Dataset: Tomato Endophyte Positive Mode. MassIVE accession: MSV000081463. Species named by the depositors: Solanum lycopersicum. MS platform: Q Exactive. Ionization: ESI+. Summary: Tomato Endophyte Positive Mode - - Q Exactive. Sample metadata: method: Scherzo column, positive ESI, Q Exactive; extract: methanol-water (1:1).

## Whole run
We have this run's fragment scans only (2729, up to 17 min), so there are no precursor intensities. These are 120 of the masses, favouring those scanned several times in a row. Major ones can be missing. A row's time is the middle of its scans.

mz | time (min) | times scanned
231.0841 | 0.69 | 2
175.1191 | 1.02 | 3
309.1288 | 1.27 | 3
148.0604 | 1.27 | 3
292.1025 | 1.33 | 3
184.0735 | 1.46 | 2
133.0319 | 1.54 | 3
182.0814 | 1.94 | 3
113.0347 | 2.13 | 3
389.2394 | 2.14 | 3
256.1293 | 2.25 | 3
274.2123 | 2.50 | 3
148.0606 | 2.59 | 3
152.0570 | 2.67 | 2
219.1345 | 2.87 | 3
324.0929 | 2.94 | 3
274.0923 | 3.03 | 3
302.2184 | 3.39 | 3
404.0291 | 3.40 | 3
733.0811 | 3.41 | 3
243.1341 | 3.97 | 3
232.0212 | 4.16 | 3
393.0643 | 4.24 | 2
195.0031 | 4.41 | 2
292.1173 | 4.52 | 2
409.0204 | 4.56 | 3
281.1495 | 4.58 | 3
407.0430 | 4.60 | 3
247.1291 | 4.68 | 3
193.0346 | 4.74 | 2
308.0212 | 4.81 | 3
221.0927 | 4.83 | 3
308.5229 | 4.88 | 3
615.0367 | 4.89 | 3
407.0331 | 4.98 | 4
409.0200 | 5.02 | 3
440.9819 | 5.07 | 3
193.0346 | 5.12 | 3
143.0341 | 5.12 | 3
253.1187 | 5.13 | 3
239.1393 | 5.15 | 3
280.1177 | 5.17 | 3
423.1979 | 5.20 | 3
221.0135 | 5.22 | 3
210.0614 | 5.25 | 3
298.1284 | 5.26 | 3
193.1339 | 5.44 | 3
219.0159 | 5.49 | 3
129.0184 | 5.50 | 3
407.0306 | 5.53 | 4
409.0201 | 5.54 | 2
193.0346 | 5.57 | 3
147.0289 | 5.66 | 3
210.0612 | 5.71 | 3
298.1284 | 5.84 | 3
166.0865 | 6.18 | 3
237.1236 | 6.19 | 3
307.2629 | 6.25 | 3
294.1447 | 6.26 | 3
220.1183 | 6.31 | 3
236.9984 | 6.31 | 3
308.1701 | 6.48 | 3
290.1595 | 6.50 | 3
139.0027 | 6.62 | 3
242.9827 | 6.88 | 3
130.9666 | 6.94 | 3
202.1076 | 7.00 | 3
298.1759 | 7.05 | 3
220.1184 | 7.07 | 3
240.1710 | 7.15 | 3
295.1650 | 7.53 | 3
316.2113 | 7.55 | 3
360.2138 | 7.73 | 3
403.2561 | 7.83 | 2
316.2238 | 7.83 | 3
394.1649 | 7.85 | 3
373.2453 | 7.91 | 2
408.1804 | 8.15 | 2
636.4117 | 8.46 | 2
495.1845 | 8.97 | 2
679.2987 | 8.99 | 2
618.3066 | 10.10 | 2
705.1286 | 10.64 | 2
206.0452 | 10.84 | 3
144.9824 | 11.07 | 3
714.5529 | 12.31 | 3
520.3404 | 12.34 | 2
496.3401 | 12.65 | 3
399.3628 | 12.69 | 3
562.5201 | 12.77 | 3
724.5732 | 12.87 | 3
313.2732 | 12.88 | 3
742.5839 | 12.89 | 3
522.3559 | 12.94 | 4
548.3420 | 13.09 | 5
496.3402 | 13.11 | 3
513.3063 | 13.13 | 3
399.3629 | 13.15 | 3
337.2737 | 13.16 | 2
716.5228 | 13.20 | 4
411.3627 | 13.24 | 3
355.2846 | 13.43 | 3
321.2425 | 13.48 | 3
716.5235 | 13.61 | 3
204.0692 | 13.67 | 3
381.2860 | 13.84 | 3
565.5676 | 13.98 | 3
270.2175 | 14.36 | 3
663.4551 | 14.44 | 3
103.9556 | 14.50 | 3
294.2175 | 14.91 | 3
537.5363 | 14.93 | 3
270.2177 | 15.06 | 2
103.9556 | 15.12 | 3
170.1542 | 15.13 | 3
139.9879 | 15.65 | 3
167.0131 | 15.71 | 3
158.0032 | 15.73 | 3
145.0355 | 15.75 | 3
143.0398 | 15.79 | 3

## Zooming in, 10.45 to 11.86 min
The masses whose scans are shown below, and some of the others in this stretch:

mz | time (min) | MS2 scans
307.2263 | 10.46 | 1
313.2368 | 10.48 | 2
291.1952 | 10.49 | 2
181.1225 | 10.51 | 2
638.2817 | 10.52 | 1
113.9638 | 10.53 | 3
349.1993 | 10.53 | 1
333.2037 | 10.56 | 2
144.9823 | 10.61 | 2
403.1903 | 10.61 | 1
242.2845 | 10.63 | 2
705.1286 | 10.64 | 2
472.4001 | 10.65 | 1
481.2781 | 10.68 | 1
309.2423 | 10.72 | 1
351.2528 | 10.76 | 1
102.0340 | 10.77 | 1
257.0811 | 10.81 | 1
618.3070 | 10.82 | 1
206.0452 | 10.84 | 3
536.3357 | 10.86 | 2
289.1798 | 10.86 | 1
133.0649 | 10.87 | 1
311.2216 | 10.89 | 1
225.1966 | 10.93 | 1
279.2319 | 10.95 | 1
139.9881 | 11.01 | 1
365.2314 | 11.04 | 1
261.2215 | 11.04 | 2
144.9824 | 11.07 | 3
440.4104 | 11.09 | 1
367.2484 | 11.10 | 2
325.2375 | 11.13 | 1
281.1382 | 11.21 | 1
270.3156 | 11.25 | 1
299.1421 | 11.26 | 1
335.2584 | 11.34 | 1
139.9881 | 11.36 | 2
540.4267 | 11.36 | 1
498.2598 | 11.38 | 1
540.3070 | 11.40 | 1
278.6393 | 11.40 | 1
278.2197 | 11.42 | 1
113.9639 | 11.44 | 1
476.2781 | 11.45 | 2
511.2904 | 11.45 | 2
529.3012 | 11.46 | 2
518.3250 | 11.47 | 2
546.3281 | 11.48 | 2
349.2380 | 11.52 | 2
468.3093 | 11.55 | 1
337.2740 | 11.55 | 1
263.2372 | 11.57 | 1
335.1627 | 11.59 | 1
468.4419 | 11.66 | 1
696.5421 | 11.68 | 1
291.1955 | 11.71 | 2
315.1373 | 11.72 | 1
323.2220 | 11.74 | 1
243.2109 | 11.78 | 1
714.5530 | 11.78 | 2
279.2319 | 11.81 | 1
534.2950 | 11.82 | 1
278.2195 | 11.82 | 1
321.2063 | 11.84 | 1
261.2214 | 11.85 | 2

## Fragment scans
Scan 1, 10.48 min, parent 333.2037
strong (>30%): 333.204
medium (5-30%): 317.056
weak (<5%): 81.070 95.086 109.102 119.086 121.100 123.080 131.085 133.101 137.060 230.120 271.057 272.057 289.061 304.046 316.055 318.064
The ion is C18H30NaO4+. This ion alone may not settle the call.

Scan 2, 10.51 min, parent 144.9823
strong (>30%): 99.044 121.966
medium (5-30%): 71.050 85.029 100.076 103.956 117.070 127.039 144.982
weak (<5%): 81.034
Reads as inorganic or metal-containing ion. A better scan would help confirm this.

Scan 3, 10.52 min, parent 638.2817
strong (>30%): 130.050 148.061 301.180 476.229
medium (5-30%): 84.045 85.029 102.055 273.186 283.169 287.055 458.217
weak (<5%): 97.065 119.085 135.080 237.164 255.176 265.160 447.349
Likely formula C31H43NO13 ([M+H]+, ion C31H44NO13+).
Peaks:
84.045: C4H6NO+
85.029: C4H5O2+
102.055: C4H8NO2+
130.050: C5H8NO3+
148.061: C5H10NO4+
265.160: C19H21O+
273.186: C18H25O2+
283.169: C19H23O2+
287.055: C15H11O6+
301.180: C19H25O3+
458.217: C25H32NO7+
476.229: C25H34NO8+

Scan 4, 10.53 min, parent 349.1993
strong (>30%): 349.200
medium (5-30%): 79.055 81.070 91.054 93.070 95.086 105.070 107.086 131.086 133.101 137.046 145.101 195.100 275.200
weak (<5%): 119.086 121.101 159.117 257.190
Likely formula C18H30O5 ([M+Na]+, ion C18H30NaO5+).
Peaks:
79.055: C6H7+
81.070: C6H9+
91.054: C7H7+
93.070: C7H9+
95.086: C7H11+
105.070: C8H9+
107.086: C8H11+
119.086: C9H11+
121.101: C9H13+
131.086: C10H11+
133.101: C10H13+
145.101: C11H13+
159.117: C12H15+
195.100: C9H16NaO3+
257.190: C18H25O+
275.200: C18H27O2+
349.200: precursor

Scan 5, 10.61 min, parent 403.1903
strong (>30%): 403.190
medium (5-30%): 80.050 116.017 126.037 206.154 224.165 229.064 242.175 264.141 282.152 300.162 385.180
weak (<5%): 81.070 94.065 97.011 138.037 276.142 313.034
Best ion formula, uncertain: C18H31N2O6S+.
Peaks:
80.050: C5H6N+
81.070: C6H9+
94.065: C6H8N+
97.011: C5H5S+
116.017: C4H6NOS+
126.037: C6H8NS+
138.037: C7H8NS+
206.154: C13H20NO+
224.165: C13H22NO2+
229.064: C9H13N2O3S+
242.175: C13H24NO3+
264.141: C15H22NOS+
276.142: C16H22NOS+
282.152: C15H24NO2S+
300.162: C15H26NO3S+
385.180: C18H29N2O5S+ loss of H2O
403.190: precursor

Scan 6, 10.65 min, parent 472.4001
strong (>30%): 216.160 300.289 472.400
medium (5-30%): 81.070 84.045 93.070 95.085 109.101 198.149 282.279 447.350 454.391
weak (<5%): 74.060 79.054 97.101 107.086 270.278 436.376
Tentatively the lipid Cer 27:1;O4 (C27H53NO5, [M+H]+).
Peaks:
81.070: C6H9+
84.045: C4H6NO+
93.070: C7H9+
95.085: C7H11+
109.101: C8H13+
198.149: C11H20NO2+
216.160: C11H22NO3+
282.279: C18H36NO+
300.289: C18H38NO2+
454.391: C27H52NO4+ loss of H2O
472.400: precursor

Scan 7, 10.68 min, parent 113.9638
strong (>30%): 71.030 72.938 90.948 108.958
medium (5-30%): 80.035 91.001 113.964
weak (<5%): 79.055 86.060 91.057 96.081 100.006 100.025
Probably not a sample metabolite as such: iron adduct ion, FeC2H4NO+.

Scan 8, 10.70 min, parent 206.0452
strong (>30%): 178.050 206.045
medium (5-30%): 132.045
[M+H]+ of C10H7NO4; best candidate, uncertain: xanthurenic acid, O=C(O)c1cc(O)c2cccc(O)c2n1. Class: Quinolines and derivatives.
Ranked candidates for C10H7NO4 [M+H]+:
xanthurenic acid, O=C(O)c1cc(O)c2cccc(O)c2n1, p=65%
6-hydroxykynurenic acid, O=C(O)c1cc(=O)c2cc(O)ccc2[nH]1, p=4%
(8-hydroxy-4-oxo-1H-quinolin-2-yl) formate, O=COc1cc(=O)c2cccc(O)c2[nH]1, p=3%
something else, p=28%
Peaks:
132.045: C8H6NO+ loss of C2H2O3
178.050: C9H8NO3+ loss of CO
206.045: precursor

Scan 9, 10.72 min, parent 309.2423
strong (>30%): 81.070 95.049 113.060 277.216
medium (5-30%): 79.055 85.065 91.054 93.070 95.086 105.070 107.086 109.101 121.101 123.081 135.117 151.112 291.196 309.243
The ion is C19H33O3+. Class: Fatty Acyls. A better scan would help confirm this.
Peaks:
79.055: C6H7+
81.070: C6H9+
85.065: C5H9O+
91.054: C7H7+
93.070: C7H9+
95.049: C6H7O+
95.086: C7H11+
105.070: C8H9+
107.086: C8H11+
109.101: C8H13+
113.060: C6H9O2+
121.101: C9H13+
123.081: C8H11O+
135.117: C10H15+
151.112: C10H15O+
277.216: C18H29O2+ loss of CH4O
309.243: precursor

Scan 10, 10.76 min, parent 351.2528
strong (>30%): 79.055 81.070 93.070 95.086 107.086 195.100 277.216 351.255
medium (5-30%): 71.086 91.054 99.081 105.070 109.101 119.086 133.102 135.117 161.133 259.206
The ion is C21H35O4+.
Peaks:
71.086: C5H11+
79.055: C6H7+
81.070: C6H9+
91.054: C7H7+
93.070: C7H9+
95.086: C7H11+
99.081: C6H11O+
105.070: C8H9+
107.086: C8H11+
109.101: C8H13+
119.086: C9H11+
133.102: C10H13+
135.117: C10H15+
161.133: C12H17+
259.206: C18H27O+ loss of C3H8O3
277.216: C18H29O2+ loss of C3H6O2
351.255: precursor

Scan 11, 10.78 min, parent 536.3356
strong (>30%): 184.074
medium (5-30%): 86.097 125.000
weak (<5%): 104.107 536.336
Likely formula C26H50NO8P ([M+H]+, ion C26H51NO8P+). Class: Glycerophospholipids.
Peaks:
86.097: C5H12N+
125.000: C2H6O4P+
184.074: C5H15NO4P+
536.336: precursor

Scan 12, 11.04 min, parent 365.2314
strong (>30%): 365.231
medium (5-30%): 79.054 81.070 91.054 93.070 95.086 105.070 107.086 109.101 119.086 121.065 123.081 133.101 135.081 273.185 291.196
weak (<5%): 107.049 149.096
Low-mass fragments fit 149.096 C10H13O+, 135.081 C9H11O+, 133.101 C10H13+, 123.081 C8H11O+, 121.065 C8H9O+, 119.086 C9H11+, 109.101 C8H13+, 107.086 C8H11+, 107.049 C7H7O+, 105.070 C8H9+, 95.086 C7H11+, 93.070 C7H9+, 91.054 C7H7+, 81.070 C6H9+, 79.054 C6H7+. Often a marker: 91.054 (benzyl or tropylium); isomers are possible.

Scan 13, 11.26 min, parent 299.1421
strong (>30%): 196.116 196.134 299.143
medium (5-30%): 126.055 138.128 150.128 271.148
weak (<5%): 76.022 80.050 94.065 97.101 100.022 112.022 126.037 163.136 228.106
Losses from the precursor: CO to 271.148. Low-mass fragments fit 150.128 C10H16N+, 138.128 C9H16N+, 126.055 C6H8NO2+, 94.065 C6H8N+, 80.050 C5H6N+. Tentative formulas, best first: C14H23N2O3S+, score 0.49.

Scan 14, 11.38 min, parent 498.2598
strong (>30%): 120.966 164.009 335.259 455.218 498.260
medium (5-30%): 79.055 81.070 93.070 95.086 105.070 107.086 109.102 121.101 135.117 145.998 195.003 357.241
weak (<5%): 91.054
The ion is C23H42NNaO7P+. Class: Glycerophospholipids.
Peaks:
79.055: C6H7+
81.070: C6H9+
91.054: C7H7+
93.070: C7H9+
95.086: C7H11+
105.070: C8H9+
107.086: C8H11+
109.102: C8H13+
121.101: C9H13+
135.117: C10H15+
145.998: C2H6NNaO3P+
164.009: C2H8NNaO4P+
195.003: C3H9NaO6P+
335.259: C21H35O3+
455.218: C21H37NaO7P+ loss of C2H5N
498.260: precursor

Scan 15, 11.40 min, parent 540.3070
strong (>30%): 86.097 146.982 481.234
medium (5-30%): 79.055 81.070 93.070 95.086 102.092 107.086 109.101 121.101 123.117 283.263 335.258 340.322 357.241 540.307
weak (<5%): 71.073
Tentatively the lipid LPC 18:3 (C26H48NO7P, [M+Na]+).
Peaks:
79.055: C6H7+
81.070: C6H9+
86.097: C5H12N+
93.070: C7H9+
95.086: C7H11+
102.092: C5H12NO+
107.086: C8H11+
109.101: C8H13+
121.101: C9H13+
123.117: C9H15+
146.982: C2H5NaO4P+
283.263: C18H35O2+
335.258: C21H35O3+
340.322: C21H42NO2+
481.234: C23H39NaO7P+ loss of C3H9N
540.307: precursor

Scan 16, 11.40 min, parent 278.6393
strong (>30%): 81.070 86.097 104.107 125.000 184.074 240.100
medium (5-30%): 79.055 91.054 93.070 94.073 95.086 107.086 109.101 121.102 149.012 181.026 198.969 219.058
No annotation.

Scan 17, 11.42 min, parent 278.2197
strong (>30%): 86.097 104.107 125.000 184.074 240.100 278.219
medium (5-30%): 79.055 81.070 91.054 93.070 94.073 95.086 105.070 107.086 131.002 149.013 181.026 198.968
Low-mass fragments fit 104.107 C5H14NO+, 95.086 C7H11+, 86.097 C5H12N+, 81.070 C6H9+. Often a marker: 104.107 (choline); isomers are possible.

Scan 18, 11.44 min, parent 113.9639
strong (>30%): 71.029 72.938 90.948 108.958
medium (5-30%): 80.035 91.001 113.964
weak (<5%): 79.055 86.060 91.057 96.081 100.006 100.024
Probably not a sample metabolite as such: iron adduct ion, FeC2H4NO+.

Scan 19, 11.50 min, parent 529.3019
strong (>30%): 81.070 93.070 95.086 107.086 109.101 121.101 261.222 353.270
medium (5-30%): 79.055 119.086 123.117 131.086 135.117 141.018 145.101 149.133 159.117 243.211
Likely formula C27H44O10 ([M+H]+, ion C27H45O10+). Class: Fatty Acyls.
Ranked candidates for C27H44O10 [M+H]+:
CCC=CCC=CCC=CCCCCCCCC(=O)OCC(O)COC1OC(C(=O)O)C(O)C(O)C1O (in silico), p=13%
something else, p=87%
Peaks:
79.055: C6H7+
81.070: C6H9+
93.070: C7H9+
95.086: C7H11+
107.086: C8H11+
109.101: C8H13+
119.086: C9H11+
121.101: C9H13+
123.117: C9H15+
131.086: C10H11+
135.117: C10H15+
141.018: C6H5O4+
145.101: C11H13+
149.133: C11H17+
159.117: C12H15+
243.211: C18H27+
261.222: C18H29O+
353.270: C21H37O4+

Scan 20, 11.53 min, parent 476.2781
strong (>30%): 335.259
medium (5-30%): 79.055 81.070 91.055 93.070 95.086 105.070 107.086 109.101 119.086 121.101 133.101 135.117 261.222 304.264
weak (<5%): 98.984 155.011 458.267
Level 3: LPE 18:3 | C23H42NO7P | [M+H]+. Double-bond position and branching are not determined.
Peaks:
79.055: C6H7+
81.070: C6H9+
91.055: C7H7+
93.070: C7H9+
95.086: C7H11+
98.984: H4O4P+
105.070: C8H9+
107.086: C8H11+
109.101: C8H13+
119.086: C9H11+
121.101: C9H13+
133.101: C10H13+
135.117: C10H15+
261.222: C18H29O+
304.264: C20H34NO+
335.259: C21H35O3+

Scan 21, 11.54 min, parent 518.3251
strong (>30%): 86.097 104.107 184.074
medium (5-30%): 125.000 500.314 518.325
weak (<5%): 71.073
Comes out with scan 15, and the two masses fit one molecule, C26H48NO7P, as [M+Na]+ there and [M+H]+ here. LPC 18:3, C26H48NO7P, [M+H]+; lysophosphatidylcholine by its class-specific fragments. The chain is known only by its carbons and double bonds.
Peaks:
86.097: C5H12N+
104.107: C5H14NO+
125.000: C2H6O4P+
184.074: C5H15NO4P+
500.314: C26H47NO6P+ loss of H2O
518.325: precursor

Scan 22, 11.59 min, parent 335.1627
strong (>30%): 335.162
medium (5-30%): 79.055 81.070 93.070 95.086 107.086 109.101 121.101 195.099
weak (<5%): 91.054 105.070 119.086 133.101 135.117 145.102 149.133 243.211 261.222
Low-mass fragments fit 149.133 C11H17+, 135.117 C10H15+, 133.101 C10H13+, 121.101 C9H13+, 119.086 C9H11+, 109.101 C8H13+, 107.086 C8H11+, 105.070 C8H9+, 95.086 C7H11+, 93.070 C7H9+, 91.054 C7H7+, 81.070 C6H9+, 79.055 C6H7+. Often a marker: 91.054 (benzyl or tropylium); isomers are possible. Tentative formulas, best first: C20H22F3O+, score 0.17.

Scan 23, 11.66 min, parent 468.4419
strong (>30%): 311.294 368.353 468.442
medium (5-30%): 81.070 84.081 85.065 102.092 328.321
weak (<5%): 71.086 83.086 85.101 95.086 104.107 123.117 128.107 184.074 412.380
Likely CCCCCCCCCCCCCCCCCC(=O)OCCN1C(C)(C)CC(O)CC1(C)C or a close isomer (C29H57NO3, [M+H]+). Class: Fatty Acyls.
Peaks:
81.070: C6H9+
83.086: C6H11+
84.081: C5H10N+
85.065: C5H9O+
95.086: C7H11+
102.092: C5H12NO+
123.117: C9H15+
311.294: C20H39O2+
328.321: C20H42NO2+
368.353: C23H46NO2+
468.442: precursor

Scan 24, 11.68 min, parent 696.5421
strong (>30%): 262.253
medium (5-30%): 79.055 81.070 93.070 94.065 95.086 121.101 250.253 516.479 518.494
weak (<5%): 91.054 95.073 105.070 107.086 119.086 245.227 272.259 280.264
Tentatively the lipid HexCer 34:3;O2 (C40H73NO8, [M+H]+).
Peaks:
79.055: C6H7+
81.070: C6H9+
91.054: C7H7+
93.070: C7H9+
94.065: C6H8N+
95.086: C7H11+
119.086: C9H11+
121.101: C9H13+
245.227: C18H29+
250.253: C17H32N+
262.253: C18H32N+
280.264: C18H34NO+
516.479: C34H62NO2+
518.494: C34H64NO2+

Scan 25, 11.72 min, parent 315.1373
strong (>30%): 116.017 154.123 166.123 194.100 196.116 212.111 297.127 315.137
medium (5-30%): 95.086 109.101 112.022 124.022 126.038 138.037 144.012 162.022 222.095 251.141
Losses from the precursor: H2O to 297.127. Tentative formulas, best first: C14H23N2O4S+, score 0.85. The first would be C14H22N2O4S as [M+H]+. Under C14H23N2O4S+: fragments: 297.127 C14H21N2O3S+, 222.095 C12H16NOS+, 212.111 C11H18NOS+, 196.116 C11H18NS+, 194.100 C11H16NS+, 166.123 C10H16NO+, 162.022 C5H8NO3S+, 154.123 C9H16NO+, 144.012 C5H6NO2S+, 138.037 C7H8NS+, 126.038 C6H8NS+, 124.022 C6H6NS+, 116.017 C4H6NOS+, 112.022 C5H6NS+, 109.101 C8H13+, 95.086 C7H11+.

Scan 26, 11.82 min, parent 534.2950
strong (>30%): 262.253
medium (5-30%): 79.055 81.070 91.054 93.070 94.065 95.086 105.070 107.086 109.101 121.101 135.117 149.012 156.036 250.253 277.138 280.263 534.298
Best ion formula, uncertain: C29H39F3N3O3+.
Ranked candidates for C29H38F3N3O3 [M+H]+:
CC1(O)CCC2(C)C(CCC3C2CCC2(C)C(C(=O)Cn4nnc5ccc(OC(F)(F)F)cc54)CCC32)C1, p=20%
CC1(O)CCC2(C)C(CCC3C2CCC2(C)C(C(=O)Cn4nnc5cc(OC(F)(F)F)ccc54)CCC32)C1, p=11%
CC1(O)CCC2(C)C(CCC3C2CCC2(C)C(C(=O)Cn4nc5ccc(OC(F)(F)F)cc5n4)CCC32)C1, p=5%
something else, p=64%
Peaks:
81.070: C6H9+
91.054: C7H7+
93.070: C7H9+
94.065: C6H8N+
95.086: C7H11+
105.070: C8H9+
107.086: C8H11+
109.101: C8H13+
121.101: C9H13+
135.117: C10H15+
156.036: C6H4F2N3+
250.253: C17H32N+
262.253: C18H32N+
277.138: C20H18F+
280.263: C18H34NO+
534.298: precursor

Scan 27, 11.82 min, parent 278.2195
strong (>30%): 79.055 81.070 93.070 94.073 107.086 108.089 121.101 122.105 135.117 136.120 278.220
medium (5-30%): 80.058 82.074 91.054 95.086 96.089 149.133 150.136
The ion is C18H29O2+. The selected precursor is its M+1 isotope peak.

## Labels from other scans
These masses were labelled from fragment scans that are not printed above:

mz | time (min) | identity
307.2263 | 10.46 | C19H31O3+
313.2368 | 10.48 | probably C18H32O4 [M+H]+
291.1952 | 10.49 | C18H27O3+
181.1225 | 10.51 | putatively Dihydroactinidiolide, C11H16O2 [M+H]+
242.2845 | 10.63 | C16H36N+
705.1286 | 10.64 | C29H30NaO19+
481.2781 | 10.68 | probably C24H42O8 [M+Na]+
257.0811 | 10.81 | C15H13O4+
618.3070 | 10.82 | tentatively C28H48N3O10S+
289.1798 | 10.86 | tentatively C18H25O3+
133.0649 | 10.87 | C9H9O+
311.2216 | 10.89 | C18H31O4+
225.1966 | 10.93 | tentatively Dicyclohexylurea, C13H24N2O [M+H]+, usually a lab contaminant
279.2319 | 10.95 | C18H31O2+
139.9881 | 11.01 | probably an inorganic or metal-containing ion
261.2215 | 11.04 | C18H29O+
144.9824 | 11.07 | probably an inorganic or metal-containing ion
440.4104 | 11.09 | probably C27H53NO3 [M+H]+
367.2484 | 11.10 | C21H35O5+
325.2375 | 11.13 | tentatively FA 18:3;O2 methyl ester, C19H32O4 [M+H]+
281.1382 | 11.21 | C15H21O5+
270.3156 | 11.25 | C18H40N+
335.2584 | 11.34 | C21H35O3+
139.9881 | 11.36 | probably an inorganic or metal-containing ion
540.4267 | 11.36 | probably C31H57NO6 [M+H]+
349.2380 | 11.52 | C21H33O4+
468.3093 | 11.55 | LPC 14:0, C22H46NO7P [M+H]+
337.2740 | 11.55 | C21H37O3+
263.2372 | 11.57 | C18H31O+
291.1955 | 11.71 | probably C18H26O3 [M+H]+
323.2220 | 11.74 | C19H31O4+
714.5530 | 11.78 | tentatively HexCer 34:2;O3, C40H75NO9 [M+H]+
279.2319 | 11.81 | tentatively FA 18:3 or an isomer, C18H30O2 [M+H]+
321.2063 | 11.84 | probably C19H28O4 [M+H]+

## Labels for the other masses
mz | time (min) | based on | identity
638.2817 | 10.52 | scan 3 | probably C31H43NO13 [M+H]+
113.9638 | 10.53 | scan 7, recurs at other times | probably an iron adduct ion (perhaps background, or a peak's tail)
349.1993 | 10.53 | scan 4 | probably C18H30O5 [M+Na]+
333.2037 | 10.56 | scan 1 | probably C18H30NaO4+
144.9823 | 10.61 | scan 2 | probably an inorganic or metal-containing ion
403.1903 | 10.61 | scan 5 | tentatively C18H31N2O6S+
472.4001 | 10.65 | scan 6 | tentatively Cer 27:1;O4, C27H53NO5 [M+H]+
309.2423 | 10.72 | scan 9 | probably C19H33O3+
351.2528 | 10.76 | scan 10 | C21H35O4+
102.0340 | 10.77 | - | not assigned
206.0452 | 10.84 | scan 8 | tentatively xanthurenic acid, C10H7NO4 [M+H]+
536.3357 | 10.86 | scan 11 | probably C26H50NO8P [M+H]+
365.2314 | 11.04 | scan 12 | not assigned
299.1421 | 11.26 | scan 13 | not assigned
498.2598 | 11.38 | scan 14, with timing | probably [M+Na]+ of the molecule that gives 476.2781 (LPE 18:3)
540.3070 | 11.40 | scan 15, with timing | probably [M+Na]+ of the molecule that gives 518.3250 (LPC 18:3)
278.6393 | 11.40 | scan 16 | not assigned
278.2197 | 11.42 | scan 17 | not assigned
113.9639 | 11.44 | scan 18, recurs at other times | probably an iron adduct ion (perhaps background, or a peak's tail)
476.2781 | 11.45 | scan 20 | LPE 18:3, C23H42NO7P [M+H]+
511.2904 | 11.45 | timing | probably [M+H-H2O]+ of the molecule that gives 529.3012 (C27H44O10)
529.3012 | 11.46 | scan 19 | probably C27H44O10 [M+H]+
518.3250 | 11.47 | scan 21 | LPC 18:3, C26H48NO7P [M+H]+
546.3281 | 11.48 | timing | probably [M+NH4]+ of the molecule that gives 529.3012 (C27H44O10)
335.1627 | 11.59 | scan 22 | not assigned
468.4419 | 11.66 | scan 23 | likely CCCCCCCCCCCCCCCCCC(=O)OCCN1C(C)(C)CC(O)CC1(C)C or an isomer, C29H57NO3 [M+H]+, usually a lab contaminant
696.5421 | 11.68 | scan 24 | tentatively HexCer 34:3;O2, C40H73NO8 [M+H]+
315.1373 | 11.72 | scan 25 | not assigned
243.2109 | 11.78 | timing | probably [M+H-2H2O]+ of the molecule that gives 279.2319 (tentatively FA 18:3 or an isomer)
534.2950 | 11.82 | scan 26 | tentatively C29H39F3N3O3+
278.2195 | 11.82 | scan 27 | perhaps an isotope peak of C18H29O2+
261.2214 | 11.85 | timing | probably [M+H-H2O]+ of the molecule that gives 279.2319 (tentatively FA 18:3 or an isomer)

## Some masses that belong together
- At 11.45 min, 2 masses probably come from one molecule, LPE 18:3 (C23H42NO7P): 476.2781 [M+H]+ and 498.2598 [M+Na]+.
- At 11.46 min, 3 masses probably come from one molecule, C27H44O10: 529.3012 [M+H]+, 546.3281 [M+NH4]+ and 511.2904 [M+H-H2O]+.
- At 11.47 min, 2 masses probably come from one molecule, LPC 18:3 (C26H48NO7P): 518.3250 [M+H]+ and 540.3070 [M+Na]+.
- At 11.81 min, 3 masses probably come from one molecule, tentatively FA 18:3 or an isomer (C18H30O2): 279.2319 [M+H]+, 261.2214 [M+H-H2O]+ and 243.2109 [M+H-2H2O]+.